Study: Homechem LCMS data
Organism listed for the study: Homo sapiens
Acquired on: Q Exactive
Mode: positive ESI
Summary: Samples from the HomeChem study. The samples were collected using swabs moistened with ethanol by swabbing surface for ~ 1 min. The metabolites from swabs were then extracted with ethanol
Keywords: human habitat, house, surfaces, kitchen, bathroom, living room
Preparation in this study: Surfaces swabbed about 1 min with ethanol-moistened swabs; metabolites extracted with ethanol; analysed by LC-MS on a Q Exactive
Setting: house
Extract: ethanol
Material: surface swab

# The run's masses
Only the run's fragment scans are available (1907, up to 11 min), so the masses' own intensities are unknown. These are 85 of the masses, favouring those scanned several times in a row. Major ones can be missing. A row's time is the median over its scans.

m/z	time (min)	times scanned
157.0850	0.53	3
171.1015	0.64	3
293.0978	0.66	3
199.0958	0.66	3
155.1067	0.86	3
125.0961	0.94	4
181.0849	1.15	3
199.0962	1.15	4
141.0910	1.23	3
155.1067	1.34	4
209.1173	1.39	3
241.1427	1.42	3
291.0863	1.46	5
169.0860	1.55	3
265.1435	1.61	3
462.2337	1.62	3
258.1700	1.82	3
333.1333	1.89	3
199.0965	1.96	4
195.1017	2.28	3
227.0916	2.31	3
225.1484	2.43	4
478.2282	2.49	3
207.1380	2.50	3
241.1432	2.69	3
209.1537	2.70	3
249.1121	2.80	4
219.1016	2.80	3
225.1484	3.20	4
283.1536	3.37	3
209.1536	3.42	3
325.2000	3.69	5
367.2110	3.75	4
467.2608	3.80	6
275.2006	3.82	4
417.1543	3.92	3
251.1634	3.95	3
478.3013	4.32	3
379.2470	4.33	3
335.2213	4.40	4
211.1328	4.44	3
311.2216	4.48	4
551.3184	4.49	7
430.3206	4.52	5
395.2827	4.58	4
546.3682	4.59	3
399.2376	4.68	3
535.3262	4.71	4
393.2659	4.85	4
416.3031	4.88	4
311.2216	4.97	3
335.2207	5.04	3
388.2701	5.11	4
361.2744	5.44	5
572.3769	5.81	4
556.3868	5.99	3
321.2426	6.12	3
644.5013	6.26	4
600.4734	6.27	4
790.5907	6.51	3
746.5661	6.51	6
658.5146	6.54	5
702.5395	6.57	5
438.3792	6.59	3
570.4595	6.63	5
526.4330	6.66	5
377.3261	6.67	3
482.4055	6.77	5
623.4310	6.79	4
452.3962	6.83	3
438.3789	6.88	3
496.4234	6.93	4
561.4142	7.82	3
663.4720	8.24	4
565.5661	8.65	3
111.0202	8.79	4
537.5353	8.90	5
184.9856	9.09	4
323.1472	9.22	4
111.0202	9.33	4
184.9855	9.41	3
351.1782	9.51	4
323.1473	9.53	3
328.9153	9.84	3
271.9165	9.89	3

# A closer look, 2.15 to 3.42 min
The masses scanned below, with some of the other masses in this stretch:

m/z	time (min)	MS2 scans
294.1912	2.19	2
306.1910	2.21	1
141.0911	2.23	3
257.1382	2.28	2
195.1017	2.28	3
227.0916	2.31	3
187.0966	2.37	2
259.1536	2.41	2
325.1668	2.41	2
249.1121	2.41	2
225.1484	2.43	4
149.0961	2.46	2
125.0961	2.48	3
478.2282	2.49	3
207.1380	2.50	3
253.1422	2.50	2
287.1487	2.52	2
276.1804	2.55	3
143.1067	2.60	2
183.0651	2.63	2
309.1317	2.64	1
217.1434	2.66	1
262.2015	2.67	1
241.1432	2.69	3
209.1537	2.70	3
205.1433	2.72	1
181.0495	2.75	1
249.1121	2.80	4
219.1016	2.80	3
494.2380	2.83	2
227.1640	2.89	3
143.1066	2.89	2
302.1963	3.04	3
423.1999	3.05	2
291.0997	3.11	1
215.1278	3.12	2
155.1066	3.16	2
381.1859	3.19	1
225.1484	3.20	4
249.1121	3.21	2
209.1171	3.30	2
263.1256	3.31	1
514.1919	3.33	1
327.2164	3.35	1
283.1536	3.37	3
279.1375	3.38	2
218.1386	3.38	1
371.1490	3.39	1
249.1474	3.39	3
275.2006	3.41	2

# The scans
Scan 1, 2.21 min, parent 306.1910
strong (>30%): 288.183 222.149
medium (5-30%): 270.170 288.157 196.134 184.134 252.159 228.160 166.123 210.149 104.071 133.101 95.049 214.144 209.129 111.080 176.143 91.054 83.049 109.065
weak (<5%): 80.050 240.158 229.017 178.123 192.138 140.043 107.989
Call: C14H28NO6+; most likely C14H27NO6 as [M+H]+. No structure assigned. Estimated probability 0.94.
Peak assignments: 80.050: C5H6N+ | 83.049: C5H7O+ | 91.054: C7H7+ | 95.049: C6H7O+ | 104.071: C4H10NO2+ | 109.065: C7H9O+ | 111.080: C7H11O+ | 166.123: C10H16NO+ | 176.143: C12H18N+ | 178.123: C11H16NO+ | 184.134: C10H18NO2+ | 192.138: C12H18NO+ | 196.134: C11H18NO2+ | 210.149: C12H20NO2+ | 214.144: C11H20NO3+ (C3H8O3 lost) | 222.149: C13H20NO2+ | 228.160: C12H22NO3+ (C2H6O3 lost) | 240.158: C13H22NO3+ | 252.159: C14H22NO3+ (3 H2O lost) | 270.170: C14H24NO4+ (2 H2O lost)

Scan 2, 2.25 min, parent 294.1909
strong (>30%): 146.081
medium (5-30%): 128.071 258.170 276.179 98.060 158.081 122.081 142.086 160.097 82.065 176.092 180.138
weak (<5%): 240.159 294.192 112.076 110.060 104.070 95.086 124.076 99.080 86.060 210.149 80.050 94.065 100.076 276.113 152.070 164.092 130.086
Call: Ion formula C13H28NO6+; adduct and structure open. Estimated probability 1.00.
Peak assignments: 82.065: C5H8N+ | 98.060: C5H8NO+ | 112.076: C6H10NO+ | 122.081: C4H12NO3+ | 128.071: C6H10NO2+ | 142.086: C7H12NO2+ | 146.081: C6H12NO3+ | 158.081: C7H12NO3+ | 160.097: C7H14NO3+ | 176.092: C7H14NO4+ | 180.138: C11H18NO+ | 240.159: C13H22NO3+ (3 H2O lost) | 258.170: C13H24NO4+ (2 H2O lost) | 294.192: C13H28NO6+ precursor

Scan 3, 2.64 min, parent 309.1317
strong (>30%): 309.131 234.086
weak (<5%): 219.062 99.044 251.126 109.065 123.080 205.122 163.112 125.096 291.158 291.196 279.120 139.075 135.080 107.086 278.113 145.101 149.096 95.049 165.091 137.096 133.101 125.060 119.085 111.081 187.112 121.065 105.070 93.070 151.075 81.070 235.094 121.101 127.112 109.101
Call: Tentatively COc1cc(CCCO)cc(OC)c1OC(CO)CO (C14H22O6, [M+Na]+). Estimated probability 0.52. Class: Benzene and substituted derivatives.
Peak assignments: 99.044: C5H7O2+ | 109.065: C7H9O+ | 163.112: C11H15O+ | 205.122: C13H17O2+ | 219.062: C10H12NaO4+ (C4H10O2 lost) | 234.086: C11H15NaO4+• | 251.126: C12H20NaO4+ (C2H2O2 lost) | 279.120: C13H20NaO5+ (CH2O lost) | 309.131: C14H22NaO6+ precursor
Structure candidates for C14H22O6 [M+Na]+, most likely first: COc1cc(CCCO)cc(OC)c1OC(CO)CO 0.52 | something else 0.48

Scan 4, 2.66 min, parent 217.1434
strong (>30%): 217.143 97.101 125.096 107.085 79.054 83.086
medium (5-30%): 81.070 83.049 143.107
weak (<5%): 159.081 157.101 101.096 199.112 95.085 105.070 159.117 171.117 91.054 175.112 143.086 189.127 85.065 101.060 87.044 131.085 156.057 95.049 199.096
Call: A weak lead: MG 8:0;O, C11H22O5, [M+H-H2O]+. Estimated probability 0.71.
Peak assignments: 79.054: C6H7+ | 81.070: C6H9+ | 83.049: C5H7O+ | 83.086: C6H11+ | 97.101: C7H13+ | 107.085: C8H11+ | 143.107: C8H15O2+ (C3H6O2 lost) | 217.143: C11H21O4+ precursor

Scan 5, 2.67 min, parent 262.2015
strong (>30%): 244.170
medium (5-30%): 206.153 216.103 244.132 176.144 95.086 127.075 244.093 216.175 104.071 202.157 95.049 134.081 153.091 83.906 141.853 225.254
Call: Best ion formula, uncertain: C13H28NO4+. This scan alone may not settle the call.

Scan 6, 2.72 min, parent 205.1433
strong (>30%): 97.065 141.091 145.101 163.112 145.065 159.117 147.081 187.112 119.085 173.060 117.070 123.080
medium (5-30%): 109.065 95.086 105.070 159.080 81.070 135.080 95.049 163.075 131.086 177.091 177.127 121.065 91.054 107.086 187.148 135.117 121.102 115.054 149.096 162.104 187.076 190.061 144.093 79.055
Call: C10H21O4+; most likely C10H20O4 as [M+H]+. No structure assigned.

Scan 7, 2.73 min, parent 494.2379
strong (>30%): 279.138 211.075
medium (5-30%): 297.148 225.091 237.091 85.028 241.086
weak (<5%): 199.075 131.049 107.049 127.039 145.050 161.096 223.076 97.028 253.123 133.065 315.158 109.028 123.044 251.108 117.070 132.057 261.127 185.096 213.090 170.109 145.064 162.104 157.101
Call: C25H36NO9+; most likely C25H32O9 as [M+NH4]+. No structure assigned. Some main peaks are unassigned, so the spectrum may be mixed.

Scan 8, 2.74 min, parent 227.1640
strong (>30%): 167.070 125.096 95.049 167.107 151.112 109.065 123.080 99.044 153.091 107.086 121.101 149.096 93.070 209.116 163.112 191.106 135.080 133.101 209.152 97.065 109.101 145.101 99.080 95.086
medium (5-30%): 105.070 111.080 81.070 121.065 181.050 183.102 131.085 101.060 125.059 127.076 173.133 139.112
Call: C13H23O3+; most likely C13H22O3 as [M+H]+. No structure assigned. Estimated probability 0.98.
Peak assignments: 81.070: C6H9+ | 93.070: C7H9+ | 95.049: C6H7O+ | 95.086: C7H11+ | 97.065: C6H9O+ | 99.044: C5H7O2+ | 99.080: C6H11O+ | 101.060: C5H9O2+ | 105.070: C8H9+ | 107.086: C8H11+ | 109.065: C7H9O+ | 109.101: C8H13+ | 111.080: C7H11O+ | 121.065: C8H9O+ | 125.059: C7H9O2+ | 127.076: C7H11O2+ | 131.085: C10H11+ | 139.112: C9H15O+ (C4H8O2 lost) | 145.101: C11H13+ | 149.096: C10H13O+ | 151.112: C10H15O+ (C3H8O2 lost) | 153.091: C9H13O2+ (C4H10O lost) | 163.112: C11H15O+ | 167.107: C10H15O2+ (C3H8O lost) | 173.133: C13H17+ (3 H2O lost) | 183.102: C10H15O3+ (C3H8 lost)
Structure candidates for C13H22O3 [M+H]+, most likely first: CC1=CC(O)CC(C)(C)C1(O)C=CC(C)O 0.10 | something else 0.90

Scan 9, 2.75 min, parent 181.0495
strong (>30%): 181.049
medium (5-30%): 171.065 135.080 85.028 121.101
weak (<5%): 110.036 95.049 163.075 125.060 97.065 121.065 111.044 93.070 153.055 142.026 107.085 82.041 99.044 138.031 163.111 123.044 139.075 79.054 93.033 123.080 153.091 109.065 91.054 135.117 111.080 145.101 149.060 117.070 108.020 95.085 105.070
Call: Ion formula C9H9O4+; adduct and structure open. May be an in-source fragment. Estimated probability 1.00.
Peak assignments: 79.054: C6H7+ | 85.028: C4H5O2+ (C5H4O2 lost) | 91.054: C7H7+ (C2H2O4 lost) | 93.033: C6H5O+ (C3H4O3 lost) | 93.070: C7H9+ (C2O4 lost) | 95.049: C6H7O+ (C3H2O3 lost) | 97.065: C6H9O+ (C3O3 lost) | 99.044: C5H7O2+ (C4H2O2 lost) | 109.065: C7H9O+ (C2O3 lost) | 110.036: C6H6O2+• | 111.044: C6H7O2+ (C3H2O2 lost) | 123.044: C7H7O2+ (C2H2O2 lost) | 125.060: C7H9O2+ (C2O2 lost) | 138.031: C7H6O3+• | 142.026: C6H6O4+• | 153.055: C8H9O3+ (CO lost) | 181.049: C9H9O4+ precursor

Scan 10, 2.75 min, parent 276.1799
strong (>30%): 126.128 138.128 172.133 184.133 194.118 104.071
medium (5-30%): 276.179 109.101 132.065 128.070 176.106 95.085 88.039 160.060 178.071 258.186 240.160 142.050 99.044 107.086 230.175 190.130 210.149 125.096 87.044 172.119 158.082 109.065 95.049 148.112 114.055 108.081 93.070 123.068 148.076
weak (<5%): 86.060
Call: Best ion formula, uncertain: C13H26NO5+. Estimated probability 0.56.
Peak assignments: 86.060: C4H8NO+ | 87.044: C4H7O2+ | 88.039: C3H6NO2+ | 93.070: C7H9+ | 95.049: C6H7O+ | 95.085: C7H11+ | 99.044: C5H7O2+ | 104.071: C4H10NO2+ | 107.086: C8H11+ | 108.081: C7H10N+ | 109.065: C7H9O+ | 109.101: C8H13+ | 114.055: C5H8NO2+ | 126.128: C8H16N+ | 128.070: C6H10NO2+ | 132.065: C5H10NO3+ | 138.128: C9H16N+ | 142.050: C6H8NO3+ | 148.076: C9H10NO+ | 148.112: C10H14N+ | 158.082: C7H12NO3+ | 160.060: C6H10NO4+ | 172.133: C9H18NO2+ | 178.071: C6H12NO5+ (C7H14 lost) | 184.133: C10H18NO2+ (C3H8O3 lost) | 194.118: C11H16NO2+ | 210.149: C12H20NO2+ | 230.175: C12H24NO3+ (CH2O2 lost) | 240.160: C13H22NO3+ (2 H2O lost) | 276.179: C13H26NO5+ precursor

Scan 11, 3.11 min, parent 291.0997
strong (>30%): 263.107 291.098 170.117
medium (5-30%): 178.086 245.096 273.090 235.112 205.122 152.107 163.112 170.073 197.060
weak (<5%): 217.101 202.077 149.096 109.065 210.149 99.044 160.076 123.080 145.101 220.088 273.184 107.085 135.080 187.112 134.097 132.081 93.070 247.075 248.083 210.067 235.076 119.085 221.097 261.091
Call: Fragments with one fitting formula: 170.117 C9H16NO2+, 163.112 C11H15O+, 152.107 C9H14NO+.

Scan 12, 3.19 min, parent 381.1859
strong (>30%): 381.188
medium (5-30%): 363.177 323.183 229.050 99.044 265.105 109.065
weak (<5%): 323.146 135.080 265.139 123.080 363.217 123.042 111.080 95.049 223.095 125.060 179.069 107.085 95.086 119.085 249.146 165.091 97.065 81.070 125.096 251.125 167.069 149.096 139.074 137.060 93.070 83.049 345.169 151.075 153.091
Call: Fragments with one fitting formula: 149.096 C10H13O+, 125.060 C7H9O2+, 119.085 C9H11+, 111.080 C7H11O+, 109.065 C7H9O+, 107.085 C8H11+, 99.044 C5H7O2+, 97.065 C6H9O+, 95.086 C7H11+, 95.049 C6H7O+, 93.070 C7H9+, 83.049 C5H7O+, 81.070 C6H9+.

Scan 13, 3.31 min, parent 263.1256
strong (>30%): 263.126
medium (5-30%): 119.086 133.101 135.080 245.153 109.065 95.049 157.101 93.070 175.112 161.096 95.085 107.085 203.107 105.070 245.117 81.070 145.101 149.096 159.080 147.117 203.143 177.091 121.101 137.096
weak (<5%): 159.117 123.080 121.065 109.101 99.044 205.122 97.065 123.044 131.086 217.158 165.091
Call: Ion formula C13H20NaO4+; adduct and structure open. Another ion of the same compound would help confirm this. Estimated probability 0.96.
Peak assignments: 81.070: C6H9+ | 93.070: C7H9+ | 95.049: C6H7O+ | 95.085: C7H11+ | 97.065: C6H9O+ | 99.044: C5H7O2+ | 105.070: C8H9+ | 107.085: C8H11+ | 109.065: C7H9O+ | 109.101: C8H13+ | 119.086: C9H11+ | 121.065: C8H9O+ | 123.044: C7H7O2+ | 131.086: C10H11+ | 137.096: C9H13O+ | 145.101: C11H13+ | 147.117: C11H15+ | 149.096: C10H13O+ | 157.101: C12H13+ | 159.080: C11H11O+ | 159.117: C12H15+ | 161.096: C11H13O+ | 165.091: C10H13O2+ (C3H7NaO2 lost) | 175.112: C12H15O+ | 177.091: C11H13O2+ | 203.107: C13H15O2+ | 205.122: C13H17O2+ | 263.126: C13H20NaO4+ precursor

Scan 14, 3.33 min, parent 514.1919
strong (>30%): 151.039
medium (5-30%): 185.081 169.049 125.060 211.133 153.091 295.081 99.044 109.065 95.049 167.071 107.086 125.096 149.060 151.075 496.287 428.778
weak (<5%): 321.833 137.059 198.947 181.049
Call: C23H32NO12+; most likely C23H28O12 as [M+NH4]+. No structure assigned. Estimated probability 0.99. Class: Tannins.
Peak assignments: 95.049: C6H7O+ | 99.044: C5H7O2+ | 107.086: C8H11+ | 109.065: C7H9O+ | 125.060: C7H9O2+ | 137.059: C8H9O2+ | 149.060: C9H9O2+ | 151.039: C8H7O3+ | 151.075: C9H11O2+ | 153.091: C9H13O2+ | 167.071: C9H11O3+ | 169.049: C8H9O4+ | 181.049: C9H9O4+ | 185.081: C9H13O4+ | 211.133: C12H19O3+ | 295.081: C14H15O7+
Structure candidates for C23H28O12 [M+NH4]+, most likely first: COc1cc(C(=O)OCC2OC(Oc3cc(OC)c(OC)c(OC)c3)C(O)C(O)C2O)ccc1O 0.07 | COc1cc(C(=O)OCC2OC(OC3OC=CC4CC5OC5(CO)C43)C(O)C(O)C2O)ccc1O (in silico) 0.04 | COc1cc(C(=O)OCC2OC(OC3OC=CC4(O)CC5OC5(C)C34)C(O)C(O)C2O)ccc1O 0.03 | COc1cc(C(=O)OCC2OC(Oc3c(OC)cc(CO)cc3OC)C(O)C(O)C2O)ccc1O (in silico) 0.03 | something else 0.83

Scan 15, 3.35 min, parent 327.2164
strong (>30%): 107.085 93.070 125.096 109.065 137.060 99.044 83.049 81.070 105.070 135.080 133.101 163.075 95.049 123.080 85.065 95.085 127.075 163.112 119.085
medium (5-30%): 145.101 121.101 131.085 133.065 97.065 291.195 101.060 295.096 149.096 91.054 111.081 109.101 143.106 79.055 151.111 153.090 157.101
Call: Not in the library, but it fragments like Sterebin A (CC(=O)C=CC1C(C)(O)C(O)C(O)C2C(C)(C)CCCC21C) offset by +15.9949 = +O. Likely C18H30O5, observed as [M+H]+. The formula is firmer than the structure.
Peak assignments: 79.055: C6H7+ | 81.070: C6H9+ | 83.049: C5H7O+ | 85.065: C5H9O+ | 91.054: C7H7+ | 93.070: C7H9+ | 95.049: C6H7O+ | 95.085: C7H11+ | 97.065: C6H9O+ | 99.044: C5H7O2+ | 101.060: C5H9O2+ | 105.070: C8H9+ | 107.085: C8H11+ | 109.065: C7H9O+ | 109.101: C8H13+ | 111.081: C7H11O+ | 119.085: C9H11+ | 127.075: C7H11O2+ | 131.085: C10H11+ | 133.065: C9H9O+ | 137.060: C8H9O2+ | 145.101: C11H13+ | 149.096: C10H13O+ | 151.111: C10H15O+ | 157.101: C12H13+ | 163.112: C11H15O+

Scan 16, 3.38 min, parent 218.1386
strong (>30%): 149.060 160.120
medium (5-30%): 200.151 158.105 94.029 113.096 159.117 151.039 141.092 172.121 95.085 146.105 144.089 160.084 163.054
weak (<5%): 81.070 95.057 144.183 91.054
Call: Ion formula C10H20NO4+; adduct and structure open. This scan alone may not settle the call. Some main peaks are unassigned, so the spectrum may be mixed.

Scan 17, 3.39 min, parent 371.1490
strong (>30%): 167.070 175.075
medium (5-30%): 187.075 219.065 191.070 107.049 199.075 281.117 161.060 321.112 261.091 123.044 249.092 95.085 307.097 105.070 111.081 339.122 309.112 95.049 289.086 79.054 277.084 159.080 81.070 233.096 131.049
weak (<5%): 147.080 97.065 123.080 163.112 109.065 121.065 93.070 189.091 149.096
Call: Best ion formula, uncertain: C21H23O6+. Estimated probability 0.88.
Peak assignments: 79.054: C6H7+ | 81.070: C6H9+ | 93.070: C7H9+ | 95.049: C6H7O+ | 95.085: C7H11+ | 97.065: C6H9O+ | 105.070: C8H9+ | 107.049: C7H7O+ | 109.065: C7H9O+ | 111.081: C7H11O+ | 121.065: C8H9O+ | 123.044: C7H7O2+ | 131.049: C9H7O+ | 147.080: C10H11O+ | 149.096: C10H13O+ | 159.080: C11H11O+ | 161.060: C10H9O2+ | 163.112: C11H15O+ | 167.070: C9H11O3+ | 175.075: C11H11O2+ | 187.075: C12H11O2+ | 189.091: C12H13O2+ | 191.070: C11H11O3+ | 199.075: C13H11O2+ | 219.065: C12H11O4+ | 233.096: C17H13O+ | 261.091: C18H13O2+ | 281.117: C18H17O3+ (C3H6O3 lost) | 289.086: C19H13O3+ | 307.097: C19H15O4+ | 309.112: C19H17O4+ (C2H6O2 lost) | 321.112: C20H17O4+ | 339.122: C20H19O5+ (CH4O lost)

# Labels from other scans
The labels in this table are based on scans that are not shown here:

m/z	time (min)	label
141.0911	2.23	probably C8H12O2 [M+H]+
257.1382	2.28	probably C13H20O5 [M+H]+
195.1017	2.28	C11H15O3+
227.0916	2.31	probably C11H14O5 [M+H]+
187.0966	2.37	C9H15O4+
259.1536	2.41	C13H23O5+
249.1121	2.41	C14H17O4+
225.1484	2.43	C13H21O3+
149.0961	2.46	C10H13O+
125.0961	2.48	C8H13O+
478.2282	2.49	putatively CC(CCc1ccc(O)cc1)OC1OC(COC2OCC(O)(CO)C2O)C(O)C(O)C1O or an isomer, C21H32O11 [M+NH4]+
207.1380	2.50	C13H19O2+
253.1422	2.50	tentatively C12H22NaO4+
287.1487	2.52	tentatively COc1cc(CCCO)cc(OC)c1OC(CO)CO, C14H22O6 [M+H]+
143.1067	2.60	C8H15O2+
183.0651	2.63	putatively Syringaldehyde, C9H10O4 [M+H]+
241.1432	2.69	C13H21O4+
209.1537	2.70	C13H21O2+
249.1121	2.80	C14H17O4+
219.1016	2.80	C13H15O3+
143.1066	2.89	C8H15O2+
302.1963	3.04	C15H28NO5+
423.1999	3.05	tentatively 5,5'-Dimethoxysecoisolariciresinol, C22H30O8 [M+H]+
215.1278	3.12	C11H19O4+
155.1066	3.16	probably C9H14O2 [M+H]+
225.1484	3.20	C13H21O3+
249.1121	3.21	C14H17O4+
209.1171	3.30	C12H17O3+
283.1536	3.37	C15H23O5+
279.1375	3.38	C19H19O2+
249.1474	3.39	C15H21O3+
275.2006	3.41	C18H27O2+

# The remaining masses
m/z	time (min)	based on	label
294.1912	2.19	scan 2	C13H28NO6+
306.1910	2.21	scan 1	probably C14H27NO6 [M+H]+
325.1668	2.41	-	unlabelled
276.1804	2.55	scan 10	tentatively C13H26NO5+
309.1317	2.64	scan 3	tentatively COc1cc(CCCO)cc(OC)c1OC(CO)CO, C14H22O6 [M+Na]+
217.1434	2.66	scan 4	tentatively MG 8:0;O, C11H22O5 [M+H-H2O]+
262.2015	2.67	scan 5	tentatively C13H28NO4+
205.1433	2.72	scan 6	probably C10H20O4 [M+H]+
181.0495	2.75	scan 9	C9H9O4+
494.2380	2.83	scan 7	probably C25H32O9 [M+NH4]+ (the spectrum may be mixed)
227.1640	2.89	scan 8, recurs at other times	probably C13H22O3 [M+H]+ (perhaps background, or a peak's tail)
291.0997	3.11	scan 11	unlabelled
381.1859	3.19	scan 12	unlabelled
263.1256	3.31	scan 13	probably C13H20NaO4+
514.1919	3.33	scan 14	probably C23H28O12 [M+NH4]+
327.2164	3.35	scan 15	probably C18H30O5 [M+H]+
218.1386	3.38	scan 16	probably C10H20NO4+ (the spectrum may be mixed)
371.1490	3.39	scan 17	tentatively C21H23O6+